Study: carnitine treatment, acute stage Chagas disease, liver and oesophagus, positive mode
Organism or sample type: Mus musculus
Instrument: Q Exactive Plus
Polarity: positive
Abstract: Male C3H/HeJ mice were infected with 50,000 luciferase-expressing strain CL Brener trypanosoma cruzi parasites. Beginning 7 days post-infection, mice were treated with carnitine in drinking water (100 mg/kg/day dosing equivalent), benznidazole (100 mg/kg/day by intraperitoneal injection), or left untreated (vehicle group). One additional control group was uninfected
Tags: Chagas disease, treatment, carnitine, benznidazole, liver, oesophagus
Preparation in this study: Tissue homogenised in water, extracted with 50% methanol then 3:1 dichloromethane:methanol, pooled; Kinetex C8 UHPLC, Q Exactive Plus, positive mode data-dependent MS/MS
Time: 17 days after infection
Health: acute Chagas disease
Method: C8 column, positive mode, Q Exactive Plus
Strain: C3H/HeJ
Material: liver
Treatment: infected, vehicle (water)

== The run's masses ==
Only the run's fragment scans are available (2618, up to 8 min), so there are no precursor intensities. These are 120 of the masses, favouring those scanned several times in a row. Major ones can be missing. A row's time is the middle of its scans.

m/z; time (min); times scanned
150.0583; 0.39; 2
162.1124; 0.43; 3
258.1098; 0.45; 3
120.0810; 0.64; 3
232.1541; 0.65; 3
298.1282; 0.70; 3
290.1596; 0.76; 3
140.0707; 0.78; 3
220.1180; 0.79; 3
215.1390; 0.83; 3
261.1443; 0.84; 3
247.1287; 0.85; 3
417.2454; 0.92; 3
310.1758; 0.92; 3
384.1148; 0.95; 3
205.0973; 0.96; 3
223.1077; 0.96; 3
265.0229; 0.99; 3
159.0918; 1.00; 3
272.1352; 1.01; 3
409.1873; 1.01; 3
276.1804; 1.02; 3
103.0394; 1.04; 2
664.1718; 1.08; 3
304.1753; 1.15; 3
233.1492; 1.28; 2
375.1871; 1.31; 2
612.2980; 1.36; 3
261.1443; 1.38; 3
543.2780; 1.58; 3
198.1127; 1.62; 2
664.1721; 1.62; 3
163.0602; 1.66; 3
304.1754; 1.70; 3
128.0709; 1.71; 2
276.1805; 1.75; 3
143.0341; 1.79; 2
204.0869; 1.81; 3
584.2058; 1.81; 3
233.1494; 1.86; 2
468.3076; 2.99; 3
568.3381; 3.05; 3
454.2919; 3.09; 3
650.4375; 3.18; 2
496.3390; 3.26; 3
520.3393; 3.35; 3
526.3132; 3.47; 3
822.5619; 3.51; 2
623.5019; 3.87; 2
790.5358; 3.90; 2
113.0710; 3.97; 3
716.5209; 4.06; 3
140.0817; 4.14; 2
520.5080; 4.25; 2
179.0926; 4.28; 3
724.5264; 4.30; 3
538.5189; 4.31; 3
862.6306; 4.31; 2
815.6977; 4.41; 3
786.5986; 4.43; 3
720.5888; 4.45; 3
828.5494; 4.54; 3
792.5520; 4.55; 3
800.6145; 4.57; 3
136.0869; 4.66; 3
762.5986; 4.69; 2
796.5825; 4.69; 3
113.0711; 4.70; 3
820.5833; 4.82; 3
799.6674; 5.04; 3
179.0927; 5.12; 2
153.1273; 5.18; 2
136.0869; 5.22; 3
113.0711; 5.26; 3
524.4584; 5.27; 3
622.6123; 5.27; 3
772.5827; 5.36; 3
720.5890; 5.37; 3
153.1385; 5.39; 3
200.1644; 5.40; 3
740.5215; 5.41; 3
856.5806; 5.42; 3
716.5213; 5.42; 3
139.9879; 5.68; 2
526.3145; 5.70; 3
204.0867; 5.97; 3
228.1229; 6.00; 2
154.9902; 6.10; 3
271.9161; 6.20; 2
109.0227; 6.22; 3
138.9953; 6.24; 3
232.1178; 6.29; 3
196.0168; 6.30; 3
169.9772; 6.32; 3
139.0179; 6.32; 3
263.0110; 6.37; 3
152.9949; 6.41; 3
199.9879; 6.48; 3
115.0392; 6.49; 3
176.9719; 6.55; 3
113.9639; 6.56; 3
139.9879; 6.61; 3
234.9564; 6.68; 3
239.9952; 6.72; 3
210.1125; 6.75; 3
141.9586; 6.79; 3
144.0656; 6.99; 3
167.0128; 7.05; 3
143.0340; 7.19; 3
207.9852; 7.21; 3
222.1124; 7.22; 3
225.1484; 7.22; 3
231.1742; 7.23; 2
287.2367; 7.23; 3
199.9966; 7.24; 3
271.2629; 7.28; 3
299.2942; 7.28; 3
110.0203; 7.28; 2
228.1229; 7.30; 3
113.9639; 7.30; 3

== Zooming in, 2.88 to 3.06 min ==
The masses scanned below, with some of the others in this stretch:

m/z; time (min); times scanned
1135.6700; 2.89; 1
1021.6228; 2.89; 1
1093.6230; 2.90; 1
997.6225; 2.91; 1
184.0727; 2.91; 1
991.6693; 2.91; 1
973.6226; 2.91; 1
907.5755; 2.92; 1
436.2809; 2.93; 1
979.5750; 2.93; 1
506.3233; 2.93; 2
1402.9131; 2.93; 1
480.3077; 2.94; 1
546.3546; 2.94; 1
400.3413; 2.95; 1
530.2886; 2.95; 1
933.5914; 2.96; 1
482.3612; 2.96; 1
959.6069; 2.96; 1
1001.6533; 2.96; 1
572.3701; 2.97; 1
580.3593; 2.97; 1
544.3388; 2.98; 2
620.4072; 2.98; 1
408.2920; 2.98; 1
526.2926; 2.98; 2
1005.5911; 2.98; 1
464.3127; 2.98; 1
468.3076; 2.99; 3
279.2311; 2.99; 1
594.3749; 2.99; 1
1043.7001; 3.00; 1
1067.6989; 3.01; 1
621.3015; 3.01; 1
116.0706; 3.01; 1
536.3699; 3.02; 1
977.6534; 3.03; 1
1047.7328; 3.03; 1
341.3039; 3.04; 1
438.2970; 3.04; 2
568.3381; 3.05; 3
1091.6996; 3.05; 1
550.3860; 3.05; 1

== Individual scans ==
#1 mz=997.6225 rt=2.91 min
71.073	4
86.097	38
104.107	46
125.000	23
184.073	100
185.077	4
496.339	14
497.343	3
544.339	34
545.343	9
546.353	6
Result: Fragments with one fitting formula: 104.107 C5H14NO+, 86.097 C5H12N+. No confident formula. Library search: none.

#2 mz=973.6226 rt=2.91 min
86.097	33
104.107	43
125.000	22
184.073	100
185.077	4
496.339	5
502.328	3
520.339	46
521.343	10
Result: Fragments with one fitting formula: 104.107 C5H14NO+, 86.097 C5H12N+. No confident formula. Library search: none.

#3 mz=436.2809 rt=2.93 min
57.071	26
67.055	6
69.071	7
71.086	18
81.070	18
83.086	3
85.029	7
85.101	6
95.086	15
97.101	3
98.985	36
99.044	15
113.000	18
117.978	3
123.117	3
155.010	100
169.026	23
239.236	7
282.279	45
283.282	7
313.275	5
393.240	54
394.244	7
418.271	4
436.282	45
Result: Likely the lipid LPE 16:0 (C21H44NO7P, [M+H-H2O]+). Confidence 0.71.
Peaks: m/z 57.071 C4H9+; m/z 67.055 C5H7+; m/z 69.071 C5H9+; m/z 71.086 C5H11+; m/z 81.070 C6H9+; m/z 85.029 C4H5O2+; m/z 85.101 C6H13+; m/z 95.086 C7H11+; m/z 98.985 H4O4P+; m/z 99.044 C5H7O2+; m/z 113.000 CH6O4P+; m/z 155.010 C3H8O5P+; m/z 169.026 C4H10O5P+; m/z 239.236 C16H31O+ (C5H12NO5P lost); m/z 282.279 C18H36NO+ (C3H7O5P lost); m/z 313.275 C19H37O3+ (C2H6NO3P lost); m/z 393.240 C19H38O6P+ (C2H5N lost); m/z 418.271 C21H41NO5P+ (H2O lost); m/z 436.282 C21H43NO6P+ precursor

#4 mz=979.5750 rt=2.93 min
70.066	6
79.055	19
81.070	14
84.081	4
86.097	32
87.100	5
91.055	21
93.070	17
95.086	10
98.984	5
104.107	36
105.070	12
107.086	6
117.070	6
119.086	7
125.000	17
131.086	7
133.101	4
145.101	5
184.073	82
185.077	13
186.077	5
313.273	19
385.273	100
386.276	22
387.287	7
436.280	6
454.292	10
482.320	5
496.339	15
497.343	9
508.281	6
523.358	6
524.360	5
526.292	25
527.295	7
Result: Likely the lipid LPC 16:3 (C24H44NO7P, [2M+H]+). Another ion of the same compound would help confirm this. Confidence 0.81.
Peaks: m/z 70.066 C4H8N+; m/z 79.055 C6H7+; m/z 81.070 C6H9+; m/z 84.081 C5H10N+; m/z 86.097 C5H12N+; m/z 91.055 C7H7+; m/z 93.070 C7H9+; m/z 95.086 C7H11+; m/z 98.984 H4O4P+; m/z 104.107 C5H14NO+; m/z 105.070 C8H9+; m/z 107.086 C8H11+; m/z 117.070 C9H9+; m/z 119.086 C9H11+; m/z 125.000 C2H6O4P+; m/z 131.086 C10H11+; m/z 133.101 C10H13+; m/z 145.101 C11H13+; m/z 184.073 C5H15NO4P+; m/z 313.273 C19H37O3+; m/z 387.287 C20H39N2O5+

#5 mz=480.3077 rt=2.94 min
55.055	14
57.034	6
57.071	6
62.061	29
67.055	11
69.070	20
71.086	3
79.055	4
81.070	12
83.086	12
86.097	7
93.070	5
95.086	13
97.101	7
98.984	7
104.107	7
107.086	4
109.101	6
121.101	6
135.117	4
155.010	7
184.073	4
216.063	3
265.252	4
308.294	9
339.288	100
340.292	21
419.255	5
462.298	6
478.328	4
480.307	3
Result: Level 3: LPE 18:1 | C23H46NO7P | [M+H]+. The chain is known only by its carbons and double bonds.
Peaks: m/z 55.055 C4H7+; m/z 57.034 C3H5O+; m/z 57.071 C4H9+; m/z 62.061 C2H8NO+; m/z 67.055 C5H7+; m/z 69.070 C5H9+; m/z 79.055 C6H7+; m/z 81.070 C6H9+; m/z 83.086 C6H11+; m/z 93.070 C7H9+; m/z 95.086 C7H11+; m/z 97.101 C7H13+; m/z 98.984 H4O4P+; m/z 109.101 C8H13+; m/z 121.101 C9H13+; m/z 155.010 C3H8O5P+; m/z 308.294 C20H38NO+ (C3H9O6P lost); m/z 339.288 C21H39O3+ (C2H8NO4P lost); m/z 419.255 C21H40O6P+ (C2H7NO lost); m/z 462.298 C23H45NO6P+ (H2O lost); m/z 480.307 C23H47NO7P+ precursor

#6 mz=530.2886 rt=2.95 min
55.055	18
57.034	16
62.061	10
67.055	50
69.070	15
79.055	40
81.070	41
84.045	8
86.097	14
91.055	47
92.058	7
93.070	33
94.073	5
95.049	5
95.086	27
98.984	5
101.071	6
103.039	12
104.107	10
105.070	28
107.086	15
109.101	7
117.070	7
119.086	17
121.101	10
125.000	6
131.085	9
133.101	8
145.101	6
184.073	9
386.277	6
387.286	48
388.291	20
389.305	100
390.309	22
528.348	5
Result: Ion formula probably C26H45NO8P+.
Peaks: m/z 55.055 C4H7+; m/z 57.034 C3H5O+; m/z 62.061 C2H8NO+; m/z 67.055 C5H7+; m/z 69.070 C5H9+; m/z 79.055 C6H7+; m/z 81.070 C6H9+; m/z 84.045 C4H6NO+; m/z 86.097 C5H12N+; m/z 91.055 C7H7+; m/z 93.070 C7H9+; m/z 95.049 C6H7O+; m/z 95.086 C7H11+; m/z 98.984 H4O4P+; m/z 103.039 C4H7O3+; m/z 104.107 C5H14NO+; m/z 105.070 C8H9+; m/z 107.086 C8H11+; m/z 109.101 C8H13+; m/z 117.070 C9H9+; m/z 119.086 C9H11+; m/z 121.101 C9H13+; m/z 125.000 C2H6O4P+; m/z 131.085 C10H11+; m/z 133.101 C10H13+; m/z 145.101 C11H13+; m/z 184.073 C5H15NO4P+; m/z 389.305 C25H41O3+ (CH4NO5P lost)

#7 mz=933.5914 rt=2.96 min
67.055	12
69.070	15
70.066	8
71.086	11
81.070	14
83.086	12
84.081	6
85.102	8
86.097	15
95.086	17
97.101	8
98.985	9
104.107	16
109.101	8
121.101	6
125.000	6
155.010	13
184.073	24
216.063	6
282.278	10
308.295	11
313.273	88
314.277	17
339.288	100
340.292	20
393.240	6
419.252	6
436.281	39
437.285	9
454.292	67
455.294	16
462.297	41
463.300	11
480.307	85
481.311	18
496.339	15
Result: Fragments with one fitting formula: 121.101 C9H13+, 109.101 C8H13+, 104.107 C5H14NO+, 97.101 C7H13+, 95.086 C7H11+, 86.097 C5H12N+, 85.102 C6H13+, 84.081 C5H10N+, 83.086 C6H11+, 81.070 C6H9+, 71.086 C5H11+, 70.066 C4H8N+, 69.070 C5H9+, 67.055 C5H7+. No confident formula. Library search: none.

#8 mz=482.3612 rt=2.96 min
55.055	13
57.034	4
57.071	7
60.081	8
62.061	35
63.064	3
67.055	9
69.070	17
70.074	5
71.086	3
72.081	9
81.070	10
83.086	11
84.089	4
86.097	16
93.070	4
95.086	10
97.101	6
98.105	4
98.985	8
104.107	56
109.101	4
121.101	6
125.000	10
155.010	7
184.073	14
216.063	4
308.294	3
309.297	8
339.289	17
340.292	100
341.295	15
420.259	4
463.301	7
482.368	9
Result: Ion formula probably C24H53NO6P+. Confidence 0.52.
Peaks: m/z 55.055 C4H7+; m/z 57.034 C3H5O+; m/z 57.071 C4H9+; m/z 60.081 C3H10N+; m/z 62.061 C2H8NO+; m/z 67.055 C5H7+; m/z 69.070 C5H9+; m/z 72.081 C4H10N+; m/z 81.070 C6H9+; m/z 83.086 C6H11+; m/z 86.097 C5H12N+; m/z 93.070 C7H9+; m/z 95.086 C7H11+; m/z 97.101 C7H13+; m/z 98.985 H4O4P+; m/z 104.107 C5H14NO+; m/z 121.101 C9H13+; m/z 125.000 C2H6O4P+; m/z 155.010 C3H8O5P+; m/z 184.073 C5H15NO4P+; m/z 339.289 C21H39O3+

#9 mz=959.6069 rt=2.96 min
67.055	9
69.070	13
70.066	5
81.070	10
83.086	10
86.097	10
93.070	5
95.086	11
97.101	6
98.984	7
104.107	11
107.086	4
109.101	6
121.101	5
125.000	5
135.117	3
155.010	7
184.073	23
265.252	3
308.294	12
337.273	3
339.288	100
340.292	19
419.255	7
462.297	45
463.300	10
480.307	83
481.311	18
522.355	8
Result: Comes out with scan 5, and the two masses fit one molecule, C23H46NO7P, as [M+H]+ there and [2M+H]+ here. So this ion is probably C46H93N2O14P2+.
Peaks: m/z 67.055 C5H7+; m/z 69.070 C5H9+; m/z 70.066 C4H8N+; m/z 81.070 C6H9+; m/z 83.086 C6H11+; m/z 86.097 C5H12N+; m/z 93.070 C7H9+; m/z 95.086 C7H11+; m/z 97.101 C7H13+; m/z 98.984 H4O4P+; m/z 104.107 C5H14NO+; m/z 109.101 C8H13+; m/z 121.101 C9H13+; m/z 125.000 C2H6O4P+; m/z 155.010 C3H8O5P+; m/z 184.073 C5H15NO4P+; m/z 308.294 C20H38NO+; m/z 339.288 C21H39O3+; m/z 462.297 C23H45NO6P+

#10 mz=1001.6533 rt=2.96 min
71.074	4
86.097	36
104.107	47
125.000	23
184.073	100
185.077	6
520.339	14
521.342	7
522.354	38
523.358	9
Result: Fragments with one fitting formula: 104.107 C5H14NO+, 86.097 C5H12N+. No confident formula. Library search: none.

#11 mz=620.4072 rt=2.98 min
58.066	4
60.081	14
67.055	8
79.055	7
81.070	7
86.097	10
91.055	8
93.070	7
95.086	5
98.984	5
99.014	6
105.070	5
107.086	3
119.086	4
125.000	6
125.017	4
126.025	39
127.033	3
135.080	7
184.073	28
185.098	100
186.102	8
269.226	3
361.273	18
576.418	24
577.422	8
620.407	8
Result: Neutral losses: CO2 to 576.418. Fragments with one fitting formula: 95.086 C7H11+, 93.070 C7H9+, 91.055 C7H7+, 86.097 C5H12N+, 81.070 C6H9+, 79.055 C6H7+, 67.055 C5H7+, 60.081 C3H10N+. No confident formula. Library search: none.

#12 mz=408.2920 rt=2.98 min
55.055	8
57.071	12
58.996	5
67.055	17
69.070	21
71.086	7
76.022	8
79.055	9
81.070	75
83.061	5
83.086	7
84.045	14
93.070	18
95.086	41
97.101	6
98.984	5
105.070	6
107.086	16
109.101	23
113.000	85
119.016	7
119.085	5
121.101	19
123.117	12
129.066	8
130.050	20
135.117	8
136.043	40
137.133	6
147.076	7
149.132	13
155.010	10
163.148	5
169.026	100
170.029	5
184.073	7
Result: Ion C24H42NO2S+, likely [M+H]+ of C24H41NO2S; structure open. A better scan would help confirm this. Confidence 0.90.
Peaks: m/z 55.055 C4H7+; m/z 57.071 C4H9+; m/z 58.996 C2H3S+; m/z 67.055 C5H7+; m/z 69.070 C5H9+; m/z 71.086 C5H11+; m/z 76.022 C2H6NS+; m/z 79.055 C6H7+; m/z 81.070 C6H9+; m/z 83.086 C6H11+; m/z 84.045 C4H6NO+; m/z 93.070 C7H9+; m/z 95.086 C7H11+; m/z 97.101 C7H13+; m/z 105.070 C8H9+; m/z 107.086 C8H11+; m/z 109.101 C8H13+; m/z 119.016 C4H7O2S+; m/z 119.085 C9H11+; m/z 121.101 C9H13+; m/z 123.117 C9H15+; m/z 135.117 C10H15+; m/z 136.043 C4H10NO2S+; m/z 137.133 C10H17+; m/z 149.132 C11H17+; m/z 163.148 C12H19+
Structure candidates for C24H41NO2S [M+H]+, most likely first: COC(=O)C(N)CSCC=C(C)CCC=C(C)CCC=C(C)CCC=C(C)C (0.34); COC(=O)C(CS)NCC=C(C)CCC=C(C)CCC=C(C)CCC=C(C)C (0.04); COC(=O)C(N)CSC(C=C(C)CCC=C(C)C)CC=C(C)CCC=C(C)C (0.03); not listed (0.59)

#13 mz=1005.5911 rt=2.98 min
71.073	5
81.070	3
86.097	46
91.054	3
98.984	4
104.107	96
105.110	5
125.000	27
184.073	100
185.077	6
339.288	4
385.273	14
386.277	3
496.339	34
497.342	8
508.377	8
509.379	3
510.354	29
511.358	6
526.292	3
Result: A weak lead: LPC 16:2, C24H46NO7P, [2M+Na]+. Another ion of the same compound would help confirm this. Confidence 0.57.
Peaks: m/z 86.097 C5H12N+; m/z 104.107 C5H14NO+

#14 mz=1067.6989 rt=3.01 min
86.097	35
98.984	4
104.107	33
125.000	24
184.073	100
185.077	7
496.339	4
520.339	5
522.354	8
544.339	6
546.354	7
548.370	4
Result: Fragments with one fitting formula: 104.107 C5H14NO+, 86.097 C5H12N+. No confident formula. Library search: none.

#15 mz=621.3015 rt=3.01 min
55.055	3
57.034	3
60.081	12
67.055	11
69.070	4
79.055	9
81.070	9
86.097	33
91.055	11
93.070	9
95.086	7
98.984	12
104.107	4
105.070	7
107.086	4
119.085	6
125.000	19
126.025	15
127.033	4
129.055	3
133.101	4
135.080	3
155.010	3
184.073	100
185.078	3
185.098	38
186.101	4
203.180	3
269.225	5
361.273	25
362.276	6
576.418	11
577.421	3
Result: Fragments with one fitting formula: 119.085 C9H11+, 105.070 C8H9+, 95.086 C7H11+, 93.070 C7H9+, 91.055 C7H7+, 86.097 C5H12N+, 81.070 C6H9+, 79.055 C6H7+, 67.055 C5H7+, 60.081 C3H10N+. No confident formula. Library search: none.

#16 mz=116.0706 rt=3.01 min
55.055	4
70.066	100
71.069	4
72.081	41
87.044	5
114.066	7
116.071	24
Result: [M+H]+ of C5H9NO2; best candidate, uncertain: Proline, O=C(O)C1CCCN1. Confidence 0.68.
Peaks: m/z 55.055 C4H7+ (CH3NO2 lost); m/z 70.066 C4H8N+ (CH2O2 lost); m/z 72.081 C4H10N+ (CO2 lost); m/z 87.044 C4H7O2+ (CH3N lost); m/z 116.071 C5H10NO2+ precursor
Structure candidates for C5H9NO2 [M+H]+, most likely first: Proline, O=C(O)C1CCCN1 (0.68); 2-imino-3-methylbutanoic acid, CC(C)C(=N)C(=O)O (0.04); 2-(prop-1-enylamino)acetic acid, CC=CNCC(=O)O (0.03); not listed (0.25)

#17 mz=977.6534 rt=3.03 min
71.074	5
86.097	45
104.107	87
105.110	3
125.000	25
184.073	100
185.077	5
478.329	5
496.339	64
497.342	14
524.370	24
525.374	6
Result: Fragments with one fitting formula: 104.107 C5H14NO+, 86.097 C5H12N+. No confident formula. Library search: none.

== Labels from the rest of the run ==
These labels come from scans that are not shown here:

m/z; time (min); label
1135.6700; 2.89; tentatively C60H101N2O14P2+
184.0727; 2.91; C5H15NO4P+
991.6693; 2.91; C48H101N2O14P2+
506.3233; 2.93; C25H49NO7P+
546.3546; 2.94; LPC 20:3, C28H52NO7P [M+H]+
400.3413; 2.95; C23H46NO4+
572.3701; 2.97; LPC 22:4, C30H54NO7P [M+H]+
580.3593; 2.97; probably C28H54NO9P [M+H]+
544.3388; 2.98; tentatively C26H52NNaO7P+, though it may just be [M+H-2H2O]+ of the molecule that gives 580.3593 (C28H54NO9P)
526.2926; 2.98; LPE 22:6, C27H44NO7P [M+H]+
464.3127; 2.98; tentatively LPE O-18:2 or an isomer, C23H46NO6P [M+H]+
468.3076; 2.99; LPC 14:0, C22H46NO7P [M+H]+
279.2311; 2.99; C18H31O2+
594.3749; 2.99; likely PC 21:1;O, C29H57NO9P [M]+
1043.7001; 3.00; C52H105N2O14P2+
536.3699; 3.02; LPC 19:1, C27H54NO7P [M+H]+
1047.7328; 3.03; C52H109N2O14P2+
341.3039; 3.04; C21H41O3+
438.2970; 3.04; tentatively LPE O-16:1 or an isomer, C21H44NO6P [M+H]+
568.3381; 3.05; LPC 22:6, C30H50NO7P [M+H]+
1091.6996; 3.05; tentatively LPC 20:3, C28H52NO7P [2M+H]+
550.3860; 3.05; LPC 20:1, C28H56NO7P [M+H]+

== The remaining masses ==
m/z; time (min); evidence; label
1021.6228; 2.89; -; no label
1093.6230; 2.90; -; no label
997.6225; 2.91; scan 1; no label
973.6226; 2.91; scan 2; no label
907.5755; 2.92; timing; probably [2M+H]+ of the molecule that gives 436.2809 (likely LPE 16:0)
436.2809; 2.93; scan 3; likely LPE 16:0, C21H44NO7P [M+H-H2O]+
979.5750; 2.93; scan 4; likely LPC 16:3, C24H44NO7P [2M+H]+
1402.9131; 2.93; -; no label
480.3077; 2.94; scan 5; LPE 18:1, C23H46NO7P [M+H]+
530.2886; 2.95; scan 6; tentatively C26H45NO8P+
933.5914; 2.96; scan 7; no label
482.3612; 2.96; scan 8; tentatively C24H53NO6P+
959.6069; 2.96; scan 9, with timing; probably [2M+H]+ of the molecule that gives 480.3077 (LPE 18:1)
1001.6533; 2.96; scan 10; no label
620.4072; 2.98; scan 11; no label
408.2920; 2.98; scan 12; probably C24H41NO2S [M+H]+
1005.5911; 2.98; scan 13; tentatively LPC 16:2, C24H46NO7P [2M+Na]+
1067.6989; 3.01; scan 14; no label
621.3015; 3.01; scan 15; no label
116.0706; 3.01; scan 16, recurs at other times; tentatively Proline, C5H9NO2 [M+H]+ (perhaps background, or a peak's tail)
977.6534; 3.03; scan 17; no label

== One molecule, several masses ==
- At 2.93 min, 2 masses probably come from one molecule, likely LPE 16:0 (C21H44NO7P): 436.2809 [M+H-H2O]+ and 907.5755 [2M+H]+.
- At 2.94 min, 2 masses probably come from one molecule, LPE 18:1 (C23H46NO7P): 480.3077 [M+H]+ and 959.6069 [2M+H]+.